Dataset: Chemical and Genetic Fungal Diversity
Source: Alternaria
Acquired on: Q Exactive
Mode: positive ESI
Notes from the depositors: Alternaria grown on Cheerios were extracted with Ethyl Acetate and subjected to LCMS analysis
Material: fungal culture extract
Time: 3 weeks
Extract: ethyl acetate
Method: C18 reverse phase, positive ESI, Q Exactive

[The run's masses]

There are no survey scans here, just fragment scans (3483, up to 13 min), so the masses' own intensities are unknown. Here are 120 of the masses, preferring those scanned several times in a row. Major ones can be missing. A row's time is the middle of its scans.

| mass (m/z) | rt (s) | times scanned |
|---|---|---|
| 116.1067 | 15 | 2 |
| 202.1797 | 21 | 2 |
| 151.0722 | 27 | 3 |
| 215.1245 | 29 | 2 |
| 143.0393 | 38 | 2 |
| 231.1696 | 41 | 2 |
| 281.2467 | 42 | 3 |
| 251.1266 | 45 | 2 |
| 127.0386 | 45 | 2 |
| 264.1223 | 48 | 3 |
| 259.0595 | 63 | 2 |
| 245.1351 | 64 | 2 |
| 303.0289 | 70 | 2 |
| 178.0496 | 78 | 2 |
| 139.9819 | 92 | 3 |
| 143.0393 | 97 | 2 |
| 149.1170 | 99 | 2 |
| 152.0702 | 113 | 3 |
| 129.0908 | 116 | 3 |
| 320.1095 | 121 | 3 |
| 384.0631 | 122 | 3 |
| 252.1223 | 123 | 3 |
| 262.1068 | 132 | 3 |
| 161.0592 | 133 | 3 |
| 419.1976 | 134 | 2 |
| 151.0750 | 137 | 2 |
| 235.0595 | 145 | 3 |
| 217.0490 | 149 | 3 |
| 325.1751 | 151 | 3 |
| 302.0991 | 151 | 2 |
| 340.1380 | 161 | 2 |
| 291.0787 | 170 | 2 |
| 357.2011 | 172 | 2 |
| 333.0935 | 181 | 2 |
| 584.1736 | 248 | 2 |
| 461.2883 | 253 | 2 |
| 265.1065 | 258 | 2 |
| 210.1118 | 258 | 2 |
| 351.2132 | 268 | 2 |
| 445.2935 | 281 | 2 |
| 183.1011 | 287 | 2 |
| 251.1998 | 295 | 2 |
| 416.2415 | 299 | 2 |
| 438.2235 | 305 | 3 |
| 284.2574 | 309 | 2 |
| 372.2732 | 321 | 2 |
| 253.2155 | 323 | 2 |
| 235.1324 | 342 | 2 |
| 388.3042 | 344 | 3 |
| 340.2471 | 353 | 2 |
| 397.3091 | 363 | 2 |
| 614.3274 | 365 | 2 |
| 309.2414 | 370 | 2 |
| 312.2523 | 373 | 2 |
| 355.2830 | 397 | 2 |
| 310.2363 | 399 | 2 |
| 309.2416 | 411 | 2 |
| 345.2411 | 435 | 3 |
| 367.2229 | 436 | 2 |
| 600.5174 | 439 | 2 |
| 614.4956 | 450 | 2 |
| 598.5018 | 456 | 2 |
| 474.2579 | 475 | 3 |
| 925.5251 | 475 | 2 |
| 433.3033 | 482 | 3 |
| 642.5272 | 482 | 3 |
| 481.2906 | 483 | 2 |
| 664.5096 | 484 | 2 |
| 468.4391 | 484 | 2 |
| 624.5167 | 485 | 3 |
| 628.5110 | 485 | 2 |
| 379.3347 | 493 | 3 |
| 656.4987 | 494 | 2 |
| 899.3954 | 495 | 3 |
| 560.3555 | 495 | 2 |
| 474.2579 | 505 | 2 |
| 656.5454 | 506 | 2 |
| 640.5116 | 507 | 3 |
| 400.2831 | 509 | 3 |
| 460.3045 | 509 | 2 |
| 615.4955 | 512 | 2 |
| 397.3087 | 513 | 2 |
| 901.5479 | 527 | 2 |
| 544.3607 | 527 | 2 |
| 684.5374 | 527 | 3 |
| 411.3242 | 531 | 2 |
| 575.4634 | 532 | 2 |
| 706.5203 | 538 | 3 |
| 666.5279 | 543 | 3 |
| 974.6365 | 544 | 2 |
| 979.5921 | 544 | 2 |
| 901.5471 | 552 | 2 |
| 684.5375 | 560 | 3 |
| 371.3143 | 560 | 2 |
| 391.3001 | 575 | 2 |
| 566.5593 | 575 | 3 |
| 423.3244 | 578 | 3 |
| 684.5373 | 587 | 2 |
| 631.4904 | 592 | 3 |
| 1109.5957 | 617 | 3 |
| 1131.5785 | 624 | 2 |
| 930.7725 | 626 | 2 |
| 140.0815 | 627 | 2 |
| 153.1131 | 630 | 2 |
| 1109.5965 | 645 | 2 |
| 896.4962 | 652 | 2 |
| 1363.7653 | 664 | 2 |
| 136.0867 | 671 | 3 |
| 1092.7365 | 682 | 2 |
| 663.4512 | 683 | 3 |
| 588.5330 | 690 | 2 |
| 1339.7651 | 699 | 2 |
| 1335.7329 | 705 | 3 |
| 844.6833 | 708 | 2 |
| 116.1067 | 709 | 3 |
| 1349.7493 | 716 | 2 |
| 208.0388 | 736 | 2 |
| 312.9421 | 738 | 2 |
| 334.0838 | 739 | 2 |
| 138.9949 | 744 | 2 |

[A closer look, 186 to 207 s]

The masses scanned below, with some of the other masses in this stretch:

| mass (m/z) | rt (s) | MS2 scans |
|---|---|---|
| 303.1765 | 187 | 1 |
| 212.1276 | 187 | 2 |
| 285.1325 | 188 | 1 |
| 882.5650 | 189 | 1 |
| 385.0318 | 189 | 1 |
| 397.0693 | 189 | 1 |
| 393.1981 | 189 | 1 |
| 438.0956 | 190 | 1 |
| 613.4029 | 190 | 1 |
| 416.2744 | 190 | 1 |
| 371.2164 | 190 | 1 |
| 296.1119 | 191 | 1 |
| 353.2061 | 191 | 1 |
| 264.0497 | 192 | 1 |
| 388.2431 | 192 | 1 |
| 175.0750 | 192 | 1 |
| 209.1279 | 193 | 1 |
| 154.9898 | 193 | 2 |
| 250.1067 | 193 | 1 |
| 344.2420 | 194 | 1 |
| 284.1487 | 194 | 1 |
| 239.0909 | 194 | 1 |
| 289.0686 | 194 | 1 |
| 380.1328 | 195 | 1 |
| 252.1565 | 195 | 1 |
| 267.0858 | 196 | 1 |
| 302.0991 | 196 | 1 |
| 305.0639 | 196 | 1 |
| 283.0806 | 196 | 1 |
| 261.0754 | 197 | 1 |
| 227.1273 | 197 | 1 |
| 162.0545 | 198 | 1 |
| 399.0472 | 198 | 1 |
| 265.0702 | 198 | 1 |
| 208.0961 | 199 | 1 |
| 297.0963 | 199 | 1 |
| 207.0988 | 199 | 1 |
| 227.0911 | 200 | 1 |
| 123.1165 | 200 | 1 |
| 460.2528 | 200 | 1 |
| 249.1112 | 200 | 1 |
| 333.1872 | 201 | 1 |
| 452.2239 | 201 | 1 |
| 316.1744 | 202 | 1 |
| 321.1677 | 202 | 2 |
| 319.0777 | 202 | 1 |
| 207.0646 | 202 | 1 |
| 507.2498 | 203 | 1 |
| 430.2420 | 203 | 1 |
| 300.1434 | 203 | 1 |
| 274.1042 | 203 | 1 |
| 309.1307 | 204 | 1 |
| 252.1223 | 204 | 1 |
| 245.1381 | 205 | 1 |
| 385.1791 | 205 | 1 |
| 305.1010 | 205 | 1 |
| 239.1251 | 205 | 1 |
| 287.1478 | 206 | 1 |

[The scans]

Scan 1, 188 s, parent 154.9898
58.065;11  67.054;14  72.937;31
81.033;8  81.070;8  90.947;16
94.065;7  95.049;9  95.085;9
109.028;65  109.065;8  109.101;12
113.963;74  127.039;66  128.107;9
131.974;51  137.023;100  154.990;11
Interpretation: Reads as iron adduct ion (FeC4H7N2O+).

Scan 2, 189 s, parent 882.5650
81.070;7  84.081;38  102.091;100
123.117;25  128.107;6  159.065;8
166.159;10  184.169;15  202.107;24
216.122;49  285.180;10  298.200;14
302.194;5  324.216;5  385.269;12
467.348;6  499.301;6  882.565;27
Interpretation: By mass alone: 166.159 C11H20N+, 159.065 C7H11O4+, 128.107 C7H14NO+, 123.117 C9H15+, 102.091 C5H12NO+, 84.081 C5H10N+, 81.070 C6H9+. Often a marker: 84.081 (lysine or pipecolate immonium); isomers are possible.

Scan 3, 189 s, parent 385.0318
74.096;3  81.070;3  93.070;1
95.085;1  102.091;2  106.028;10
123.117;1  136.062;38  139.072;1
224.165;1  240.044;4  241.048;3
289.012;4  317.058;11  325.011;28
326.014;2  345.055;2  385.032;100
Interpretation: Best ion formula, uncertain: C14H16Cl2N2NaO5+. This ion alone may not settle the call.

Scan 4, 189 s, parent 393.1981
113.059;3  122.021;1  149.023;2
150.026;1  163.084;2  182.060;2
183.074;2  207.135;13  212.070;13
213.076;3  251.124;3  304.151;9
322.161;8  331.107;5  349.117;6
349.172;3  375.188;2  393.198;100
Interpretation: Best ion formula, uncertain: C18H30N2NaO6+.
Peak assignments: 113.059 = C6H9O2+ | 122.021 = C4H5NNaO2+ | 149.023 = C8H5O3+ | 163.084 = C7H12N2NaO+ | 182.060 = C12H8NO+ | 183.074 = C6H12N2NaO3+ | 207.135 = C11H20NaO2+ | 212.070 = C13H10NO2+ | 251.124 = C12H20NaO4+ | 304.151 = C15H23NNaO4+ (loss of C3H7NO2) | 322.161 = C15H25NNaO5+ (loss of C3H5NO) | 349.172 = C16H26N2NaO5+ (loss of C2H4O) | 375.188 = C18H28N2NaO5+ (loss of H2O) | 393.198 = C18H30N2NaO6+ (precursor)

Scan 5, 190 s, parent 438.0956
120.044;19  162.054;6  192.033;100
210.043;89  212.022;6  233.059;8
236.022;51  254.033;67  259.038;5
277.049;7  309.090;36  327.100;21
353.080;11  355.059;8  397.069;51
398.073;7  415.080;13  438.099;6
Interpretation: Reads as calcium adduct ion (CaC14H26N2O9S+).

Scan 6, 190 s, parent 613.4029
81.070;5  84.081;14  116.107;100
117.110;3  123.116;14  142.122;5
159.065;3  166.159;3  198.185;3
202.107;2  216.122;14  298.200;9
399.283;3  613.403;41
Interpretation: Best ion formula, uncertain: C32H57N2O9+.
Peak assignments: 81.070 = C6H9+ | 84.081 = C5H10N+ | 116.107 = C6H14NO+ | 123.116 = C9H15+ | 142.122 = C8H16NO+ | 216.122 = C10H18NO4+ | 298.200 = C16H28NO4+ | 613.403 = C32H57N2O9+ (precursor)

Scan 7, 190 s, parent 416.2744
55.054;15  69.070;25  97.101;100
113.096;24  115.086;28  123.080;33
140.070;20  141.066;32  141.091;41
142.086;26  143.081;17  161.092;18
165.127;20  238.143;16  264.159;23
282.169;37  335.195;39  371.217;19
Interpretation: Candidate ion formulas, none certain: C20H38N3O6+ 0.58. If right, neutral C20H37N3O6, [M+H]+. Under C20H38N3O6+: assigned ions: 371.217 C18H31N2O6+, 335.195 C18H27N2O4+, 282.169 C15H24NO4+, 238.143 C13H20NO3+, 165.127 C11H17O+, 161.092 C6H13N2O3+, 143.081 C6H11N2O2+, 142.086 C7H12NO2+, 141.091 C8H13O2+, 141.066 C6H9N2O2+, 140.070 C7H10NO2+, 123.080 C8H11O+, 115.086 C5H11N2O+, 113.096 C7H13O+, 97.101 C7H13+, 69.070 C5H9+, 55.054 C4H7+. Neutral losses: C2H7N to 371.217.

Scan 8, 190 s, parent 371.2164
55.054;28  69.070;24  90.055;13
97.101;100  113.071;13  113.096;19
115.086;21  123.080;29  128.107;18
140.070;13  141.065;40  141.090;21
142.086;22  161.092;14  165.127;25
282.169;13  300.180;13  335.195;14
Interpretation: Ion formula C18H31N2O6+; adduct and structure open. This ion alone may not settle the call.
Peak assignments: 55.054 = C4H7+ | 69.070 = C5H9+ | 90.055 = C3H8NO2+ | 97.101 = C7H13+ | 113.071 = C5H9N2O+ | 113.096 = C7H13O+ | 115.086 = C5H11N2O+ | 123.080 = C8H11O+ | 128.107 = C7H14NO+ | 140.070 = C7H10NO2+ | 141.065 = C6H9N2O2+ | 141.090 = C8H13O2+ | 142.086 = C7H12NO2+ | 161.092 = C6H13N2O3+ | 165.127 = C11H17O+ | 282.169 = C15H24NO4+ (loss of C3H7NO2) | 300.180 = C15H26NO5+ (loss of C3H5NO) | 335.195 = C18H27N2O4+ (loss of 2 H2O)

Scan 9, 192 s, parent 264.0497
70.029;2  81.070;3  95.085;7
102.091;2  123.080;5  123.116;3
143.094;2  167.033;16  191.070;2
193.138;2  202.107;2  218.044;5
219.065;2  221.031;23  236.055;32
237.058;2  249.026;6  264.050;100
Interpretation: Likely formula C12H9NO6 ([M+H]+, ion C12H10NO6+).
Peak assignments: 70.029 = C3H4NO+ | 167.033 = C8H7O4+ (loss of C4H3NO2) | 218.044 = C11H8NO4+ (loss of CH2O2) | 221.031 = C10H7NO5+• | 236.055 = C11H10NO5+ (loss of CO) | 249.026 = C11H7NO6+• | 264.050 = C12H10NO6+ (precursor)

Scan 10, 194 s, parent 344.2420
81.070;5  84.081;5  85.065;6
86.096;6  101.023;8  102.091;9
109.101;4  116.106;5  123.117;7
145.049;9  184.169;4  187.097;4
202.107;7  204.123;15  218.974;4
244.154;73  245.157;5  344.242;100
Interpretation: Likely formula C18H33NO5 ([M+H]+, ion C18H34NO5+).
Peak assignments: 81.070 = C6H9+ | 84.081 = C5H10N+ | 85.065 = C5H9O+ | 86.096 = C5H12N+ | 101.023 = C4H5O3+ | 102.091 = C5H12NO+ | 109.101 = C8H13+ | 116.106 = C6H14NO+ | 123.117 = C9H15+ | 145.049 = C6H9O4+ | 184.169 = C11H22NO+ | 187.097 = C9H15O4+ | 202.107 = C9H16NO4+ | 204.123 = C9H18NO4+ | 244.154 = C12H22NO4+ | 344.242 = C18H34NO5+ (precursor)

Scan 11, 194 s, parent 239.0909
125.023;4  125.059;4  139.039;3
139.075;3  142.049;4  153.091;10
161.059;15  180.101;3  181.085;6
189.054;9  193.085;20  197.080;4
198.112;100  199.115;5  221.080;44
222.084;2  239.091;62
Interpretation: Likely formula C12H14O5 ([M+H]+, ion C12H15O5+).

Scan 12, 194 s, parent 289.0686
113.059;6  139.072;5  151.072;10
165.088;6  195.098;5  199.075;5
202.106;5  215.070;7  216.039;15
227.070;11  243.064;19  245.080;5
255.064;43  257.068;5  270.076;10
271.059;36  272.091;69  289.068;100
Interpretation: Best ion formula, uncertain: C15H13O6+. This scan alone may not settle the call.

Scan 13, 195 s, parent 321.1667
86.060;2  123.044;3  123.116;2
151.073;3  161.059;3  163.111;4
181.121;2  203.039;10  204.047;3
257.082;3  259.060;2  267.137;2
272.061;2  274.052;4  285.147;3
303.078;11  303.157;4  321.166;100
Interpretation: Best ion formula, uncertain: C16H26NaO5+. This scan alone may not settle the call.

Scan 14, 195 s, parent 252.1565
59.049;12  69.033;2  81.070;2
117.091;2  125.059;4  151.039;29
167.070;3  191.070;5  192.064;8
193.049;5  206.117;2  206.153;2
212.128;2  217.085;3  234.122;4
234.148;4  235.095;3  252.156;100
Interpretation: Best ion formula, uncertain: C12H23NNaO3+. This scan alone may not settle the call.

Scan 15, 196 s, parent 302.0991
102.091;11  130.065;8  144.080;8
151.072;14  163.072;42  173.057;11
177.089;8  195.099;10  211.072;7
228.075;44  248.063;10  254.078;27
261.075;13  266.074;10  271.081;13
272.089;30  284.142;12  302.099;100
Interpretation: Likely formula C14H17NO5 ([M+Na]+, ion C14H17NNaO5+).
Peak assignments: 102.091 = C5H12NO+ | 130.065 = C9H8N+ | 144.080 = C10H10N+ | 151.072 = C7H12NaO2+ | 163.072 = C8H12NaO2+ | 173.057 = C9H10NaO2+ | 177.089 = C9H14NaO2+ | 211.072 = C12H12NaO2+ (loss of C2H5NO3) | 228.075 = C12H13NaO3+• | 254.078 = C13H13NNaO3+ (loss of CH4O2) | 261.075 = C14H13O5+ | 271.081 = C13H14NNaO4+• | 272.089 = C13H15NNaO4+ (loss of CH2O) | 302.099 = C14H17NNaO5+ (precursor)
Chance of each structure for C14H17NO5 [M+Na]+: C=C1C(O)C2(C(=O)N1OC)C(=CCC)C=CC(=O)C2O (0.27) | C=C1C2OC3CC(=O)C(O)C2(C(=O)N1OC)C3C=CC (0.06) | C=C1C2OC3(O)CC4OC3C2(C(=O)N1OC)C4C=CC (0.05) | something else (0.62)

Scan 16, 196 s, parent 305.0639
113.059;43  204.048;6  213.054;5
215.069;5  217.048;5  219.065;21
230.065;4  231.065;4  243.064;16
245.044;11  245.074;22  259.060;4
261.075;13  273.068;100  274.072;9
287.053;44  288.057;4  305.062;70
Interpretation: Neutral losses: H2O to 287.053, CO2 to 261.075, C2H4O2 to 245.044, C3H2O3 to 219.065. By mass alone: 113.059 C6H9O2+.

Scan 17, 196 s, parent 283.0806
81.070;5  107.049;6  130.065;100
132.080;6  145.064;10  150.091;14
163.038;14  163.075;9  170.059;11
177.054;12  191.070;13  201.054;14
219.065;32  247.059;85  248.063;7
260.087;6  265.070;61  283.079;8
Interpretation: Likely formula C13H14O7 ([M+H]+, ion C13H15O7+).
Peak assignments: 81.070 = C6H9+ | 107.049 = C7H7O+ | 145.064 = C10H9O+ | 163.038 = C9H7O3+ | 163.075 = C10H11O2+ | 177.054 = C10H9O3+ | 191.070 = C11H11O3+ (loss of C2H4O4) | 201.054 = C12H9O3+ | 219.065 = C12H11O4+ (loss of CH2O2 + H2O) | 247.059 = C13H11O5+ (loss of 2 H2O) | 265.070 = C13H13O6+ (loss of H2O) | 283.079 = C13H15O7+ (precursor)

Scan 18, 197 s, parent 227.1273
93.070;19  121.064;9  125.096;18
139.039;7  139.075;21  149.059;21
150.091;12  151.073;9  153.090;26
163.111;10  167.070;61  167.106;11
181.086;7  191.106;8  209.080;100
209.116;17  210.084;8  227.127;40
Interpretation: Ion formula C12H19O4+; adduct and structure open.
Peak assignments: 93.070 = C7H9+ | 121.064 = C8H9O+ | 125.096 = C8H13O+ | 139.039 = C7H7O3+ (loss of C5H12O) | 139.075 = C8H11O2+ (loss of C4H8O2) | 149.059 = C9H9O2+ | 153.090 = C9H13O2+ (loss of C3H6O2) | 163.111 = C11H15O+ (loss of CH2O2 + H2O) | 167.070 = C9H11O3+ (loss of C3H8O) | 167.106 = C10H15O2+ (loss of C2H4O2) | 181.086 = C10H13O3+ (loss of C2H6O) | 191.106 = C12H15O2+ (loss of 2 H2O) | 209.116 = C12H17O3+ (loss of H2O) | 227.127 = C12H19O4+ (precursor)

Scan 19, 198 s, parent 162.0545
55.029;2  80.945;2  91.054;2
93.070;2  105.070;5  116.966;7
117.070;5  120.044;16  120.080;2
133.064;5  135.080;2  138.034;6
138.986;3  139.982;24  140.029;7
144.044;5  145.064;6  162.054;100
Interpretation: Likely formula C9H7NO2 ([M+H]+, ion C9H8NO2+).

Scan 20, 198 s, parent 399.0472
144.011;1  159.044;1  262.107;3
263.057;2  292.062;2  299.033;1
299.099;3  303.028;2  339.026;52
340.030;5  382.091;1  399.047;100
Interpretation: Likely formula C15H18Cl2N2O5 ([M+Na]+, ion C15H18Cl2N2NaO5+). This ion alone may not settle the call.
Peak assignments: 262.107 = C14H16NO4+ | 292.062 = C14H17Cl2NNa+ | 299.099 = C14H16N2NaO4+ (loss of CH2Cl2O) | 339.026 = C13H14Cl2N2NaO3+ (loss of C2H4O2) | 399.047 = C15H18Cl2N2NaO5+ (precursor)

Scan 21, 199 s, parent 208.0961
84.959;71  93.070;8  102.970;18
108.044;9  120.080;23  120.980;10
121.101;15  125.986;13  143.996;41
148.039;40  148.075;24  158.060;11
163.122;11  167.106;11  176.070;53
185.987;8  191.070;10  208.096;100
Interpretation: Best ion formula, uncertain: C11H14NO3+.
Peak assignments: 93.070 = C7H9+ | 108.044 = C6H6NO+ | 120.080 = C8H10N+ (loss of C3H4O3) | 148.039 = C8H6NO2+ (loss of C3H8O) | 148.075 = C9H10NO+ (loss of C2H4O2) | 158.060 = C10H8NO+ | 176.070 = C10H10NO2+ (loss of CH4O) | 191.070 = C11H11O3+ (loss of NH3) | 208.096 = C11H14NO3+ (precursor)

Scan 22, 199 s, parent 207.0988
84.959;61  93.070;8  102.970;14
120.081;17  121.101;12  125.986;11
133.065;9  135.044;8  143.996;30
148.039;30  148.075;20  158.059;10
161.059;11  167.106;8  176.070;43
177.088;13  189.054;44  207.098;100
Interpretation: Neutral losses: CH2O to 177.088. By mass alone: 93.070 C7H9+.

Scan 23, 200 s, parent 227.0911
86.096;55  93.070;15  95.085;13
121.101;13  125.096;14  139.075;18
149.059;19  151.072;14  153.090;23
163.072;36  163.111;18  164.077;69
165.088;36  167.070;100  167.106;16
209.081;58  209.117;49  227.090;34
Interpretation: Neutral losses: H2O to 209.081, C2H4O2 to 167.070, C2H2O3 to 153.090. By mass alone: 167.070 C9H11O3+, 125.096 C8H13O+, 95.085 C7H11+, 93.070 C7H9+.

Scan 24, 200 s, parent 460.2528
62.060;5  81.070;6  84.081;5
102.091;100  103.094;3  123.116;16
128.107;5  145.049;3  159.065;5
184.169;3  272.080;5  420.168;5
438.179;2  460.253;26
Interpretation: Likely formula C22H37NO9 ([M+H]+, ion C22H38NO9+). This scan alone may not settle the call.
Peak assignments: 62.060 = C2H8NO+ | 81.070 = C6H9+ | 84.081 = C5H10N+ | 102.091 = C5H12NO+ | 123.116 = C9H15+ | 128.107 = C7H14NO+ | 159.065 = C7H11O4+ | 460.253 = C22H38NO9+ (precursor)
Chance of each structure for C22H37NO9 [M+H]+: COC(=O)CCC(=O)OCCOC(=O)CCC(=O)OCCN1C(C)(C)CC(O)CC1(C)C (in silico) (0.13) | something else (0.87)

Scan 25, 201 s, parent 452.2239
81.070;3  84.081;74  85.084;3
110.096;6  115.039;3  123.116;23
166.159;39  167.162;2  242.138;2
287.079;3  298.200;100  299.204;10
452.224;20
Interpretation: Tentatively COC(=O)CCC(=O)OCCN1C(C)(C)CC(OC(=O)CCC(=O)OC)CC1(C)C (C21H35NO8, [M+Na]+).
Peak assignments: 84.081 = C5H10N+ | 110.096 = C7H12N+ | 123.116 = C9H15+ | 166.159 = C11H20N+ | 298.200 = C16H28NO4+ | 452.224 = C21H35NNaO8+ (precursor)
Chance of each structure for C21H35NO8 [M+Na]+: COC(=O)CCC(=O)OCCN1C(C)(C)CC(OC(=O)CCC(=O)OC)CC1(C)C (0.52) | something else (0.48)

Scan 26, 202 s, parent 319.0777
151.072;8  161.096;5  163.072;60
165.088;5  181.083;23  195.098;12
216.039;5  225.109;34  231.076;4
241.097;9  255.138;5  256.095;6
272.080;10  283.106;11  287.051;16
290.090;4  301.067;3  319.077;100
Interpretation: Best ion formula, uncertain: C14H16NaO7+.

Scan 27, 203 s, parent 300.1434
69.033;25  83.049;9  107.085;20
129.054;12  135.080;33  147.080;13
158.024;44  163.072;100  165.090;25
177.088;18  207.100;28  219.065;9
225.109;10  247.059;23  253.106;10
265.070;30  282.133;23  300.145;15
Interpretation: Ion formula C14H22NO6+; adduct and structure open. This ion alone may not settle the call.
Peak assignments: 69.033 = C4H5O+ | 83.049 = C5H7O+ | 107.085 = C8H11+ | 129.054 = C6H9O3+ | 135.080 = C9H11O+ | 147.080 = C10H11O+ | 165.090 = C10H13O2+ | 207.100 = C12H15O3+ (loss of C2H7NO3) | 219.065 = C12H11O4+ | 253.106 = C13H17O5+ (loss of CH5NO) | 282.133 = C14H20NO5+ (loss of H2O) | 300.145 = C14H22NO6+ (precursor)

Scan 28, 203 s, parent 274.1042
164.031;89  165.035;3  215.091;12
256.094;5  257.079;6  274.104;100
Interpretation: Likely formula C13H17NO4 ([M+Na]+, ion C13H17NNaO4+).
Peak assignments: 164.031 = C6H7NNaO3+ | 215.091 = C11H14NNaO2+• | 256.094 = C13H15NNaO3+ (loss of H2O) | 274.104 = C13H17NNaO4+ (precursor)

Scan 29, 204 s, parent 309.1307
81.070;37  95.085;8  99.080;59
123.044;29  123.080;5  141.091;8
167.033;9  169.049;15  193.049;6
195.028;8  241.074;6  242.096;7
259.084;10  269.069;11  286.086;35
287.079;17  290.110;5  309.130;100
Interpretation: By mass alone: 141.091 C8H13O2+, 123.080 C8H11O+, 123.044 C7H7O2+, 99.080 C6H11O+, 95.085 C7H11+, 81.070 C6H9+.

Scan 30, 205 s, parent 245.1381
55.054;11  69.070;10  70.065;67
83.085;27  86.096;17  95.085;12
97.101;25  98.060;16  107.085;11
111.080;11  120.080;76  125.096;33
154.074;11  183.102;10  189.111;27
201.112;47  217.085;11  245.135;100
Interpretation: Neutral losses: C6H10O5 to 83.085. By mass alone: 125.096 C8H13O+, 120.080 C8H10N+, 111.080 C7H11O+, 107.085 C8H11+, 98.060 C5H8NO+, 97.101 C7H13+, 95.085 C7H11+, 86.096 C5H12N+, 83.085 C6H11+, 70.065 C4H8N+, 69.070 C5H9+, 55.054 C4H7+. Often a marker: 120.080 (phenylalanine immonium), 86.096 (leucine or isoleucine immonium), 70.065 (proline immonium); isomers are possible.

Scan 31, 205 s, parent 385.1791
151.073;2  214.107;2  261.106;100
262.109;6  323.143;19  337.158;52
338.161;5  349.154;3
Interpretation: Best ion formula, uncertain: C13H26N6NaO6+.
Peak assignments: 261.106 = C8H15N5O5+• | 323.143 = C11H20N6NaO4+ (loss of C2H6O2) | 337.158 = C12H22N6NaO4+ (loss of CH4O2)
Chance of each structure for C13H26N6O6 [M+Na]+: COCN(COC)c1nc(N(CO)CO)nc(N(COC)COC)n1 (0.32) | COCN(CO)c1nc(N(CO)COC)nc(N(COC)COC)n1 (0.12) | something else (0.56)

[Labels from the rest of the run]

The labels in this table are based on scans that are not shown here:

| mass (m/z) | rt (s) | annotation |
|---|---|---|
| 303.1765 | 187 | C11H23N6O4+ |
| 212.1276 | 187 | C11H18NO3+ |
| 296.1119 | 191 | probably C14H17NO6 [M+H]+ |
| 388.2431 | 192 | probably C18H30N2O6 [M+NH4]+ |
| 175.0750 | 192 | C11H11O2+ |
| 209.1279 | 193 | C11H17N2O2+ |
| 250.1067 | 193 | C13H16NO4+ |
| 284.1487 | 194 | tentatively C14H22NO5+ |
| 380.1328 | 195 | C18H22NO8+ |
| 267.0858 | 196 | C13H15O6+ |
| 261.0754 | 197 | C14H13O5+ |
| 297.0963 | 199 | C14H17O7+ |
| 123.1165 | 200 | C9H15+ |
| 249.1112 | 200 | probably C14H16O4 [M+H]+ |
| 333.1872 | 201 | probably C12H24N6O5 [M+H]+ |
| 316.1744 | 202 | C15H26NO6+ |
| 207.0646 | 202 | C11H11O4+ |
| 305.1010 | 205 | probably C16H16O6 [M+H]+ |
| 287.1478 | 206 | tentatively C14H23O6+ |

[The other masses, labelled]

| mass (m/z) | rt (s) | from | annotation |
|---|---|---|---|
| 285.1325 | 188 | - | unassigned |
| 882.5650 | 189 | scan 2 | unassigned |
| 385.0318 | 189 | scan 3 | tentatively C14H16Cl2N2NaO5+ |
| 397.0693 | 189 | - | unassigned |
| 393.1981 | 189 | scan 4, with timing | probably [M+Na]+ of the molecule that gives 388.2431 (C18H30N2O6) |
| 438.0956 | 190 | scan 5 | probably a calcium adduct ion |
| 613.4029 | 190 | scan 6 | tentatively C32H57N2O9+ |
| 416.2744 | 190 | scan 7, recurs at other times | unassigned (perhaps background, or a peak's tail) |
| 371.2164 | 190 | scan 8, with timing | probably [M+H]+ of the molecule that gives 388.2431 (C18H30N2O6) |
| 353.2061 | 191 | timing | probably [M+H-H2O]+ of the molecule that gives 388.2431 (C18H30N2O6) |
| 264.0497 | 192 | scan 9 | probably C12H9NO6 [M+H]+ |
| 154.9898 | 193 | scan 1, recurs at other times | probably an iron adduct ion (perhaps background, or a peak's tail) |
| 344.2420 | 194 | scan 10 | probably C18H33NO5 [M+H]+ |
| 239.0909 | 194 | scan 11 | probably C12H14O5 [M+H]+ |
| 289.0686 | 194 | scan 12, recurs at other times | tentatively C15H13O6+ (perhaps background, or a peak's tail) |
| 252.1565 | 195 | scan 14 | tentatively C12H23NNaO3+ |
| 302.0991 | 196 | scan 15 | probably C14H17NO5 [M+Na]+ |
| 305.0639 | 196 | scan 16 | unassigned |
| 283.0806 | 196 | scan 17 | probably C13H14O7 [M+H]+ |
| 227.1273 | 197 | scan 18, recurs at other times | C12H19O4+ (perhaps background, or a peak's tail) |
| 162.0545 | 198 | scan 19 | probably C9H7NO2 [M+H]+ |
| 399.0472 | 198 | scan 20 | probably C15H18Cl2N2O5 [M+Na]+ |
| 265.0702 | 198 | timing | probably [M+H-H2O]+ of the molecule that gives 283.0806 (C13H14O7) |
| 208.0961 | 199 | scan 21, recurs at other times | tentatively C11H14NO3+ (perhaps background, or a peak's tail) |
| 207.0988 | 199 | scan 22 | unassigned |
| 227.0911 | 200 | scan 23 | unassigned |
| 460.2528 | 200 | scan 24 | probably C22H37NO9 [M+H]+ |
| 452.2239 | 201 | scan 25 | tentatively COC(=O)CCC(=O)OCCN1C(C)(C)CC(OC(=O)CCC(=O)OC)CC1(C)C, C21H35NO8 [M+Na]+, usually a lab contaminant |
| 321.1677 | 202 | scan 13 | tentatively C16H26NaO5+ |
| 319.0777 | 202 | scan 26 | tentatively C14H16NaO7+ |
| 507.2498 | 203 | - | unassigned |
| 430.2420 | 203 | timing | probably [M+H]+ of the molecule that gives 452.2239 (C21H35NO8), usually a lab contaminant |
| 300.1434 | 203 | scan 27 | probably C14H22NO6+ |
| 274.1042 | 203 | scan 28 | probably C13H17NO4 [M+Na]+ |
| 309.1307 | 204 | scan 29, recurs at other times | unassigned (perhaps background, or a peak's tail) |
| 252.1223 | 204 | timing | probably [M+H]+ of the molecule that gives 274.1042 (C13H17NO4) |
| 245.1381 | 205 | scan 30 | unassigned |
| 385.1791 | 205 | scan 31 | tentatively C13H26N6NaO6+ |
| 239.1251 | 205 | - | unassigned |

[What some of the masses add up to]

- At 192 s, 4 masses probably come from one molecule, C18H30N2O6: 388.2431 [M+NH4]+, 371.2164 [M+H]+, 393.1981 [M+Na]+ and 353.2061 [M+H-H2O]+.
- At 196 s, 2 masses probably come from one molecule, C13H14O7: 283.0806 [M+H]+ and 265.0702 [M+H-H2O]+.
- At 201 s, 2 masses probably come from one molecule, tentatively COC(=O)CCC(=O)OCCN1C(C)(C)CC(OC(=O)CCC(=O)OC)CC1(C)C (C21H35NO8), usually a lab contaminant: 452.2239 [M+Na]+ and 430.2420 [M+H]+.
- At 203 s, 2 masses probably come from one molecule, C13H17NO4: 274.1042 [M+Na]+ and 252.1223 [M+H]+.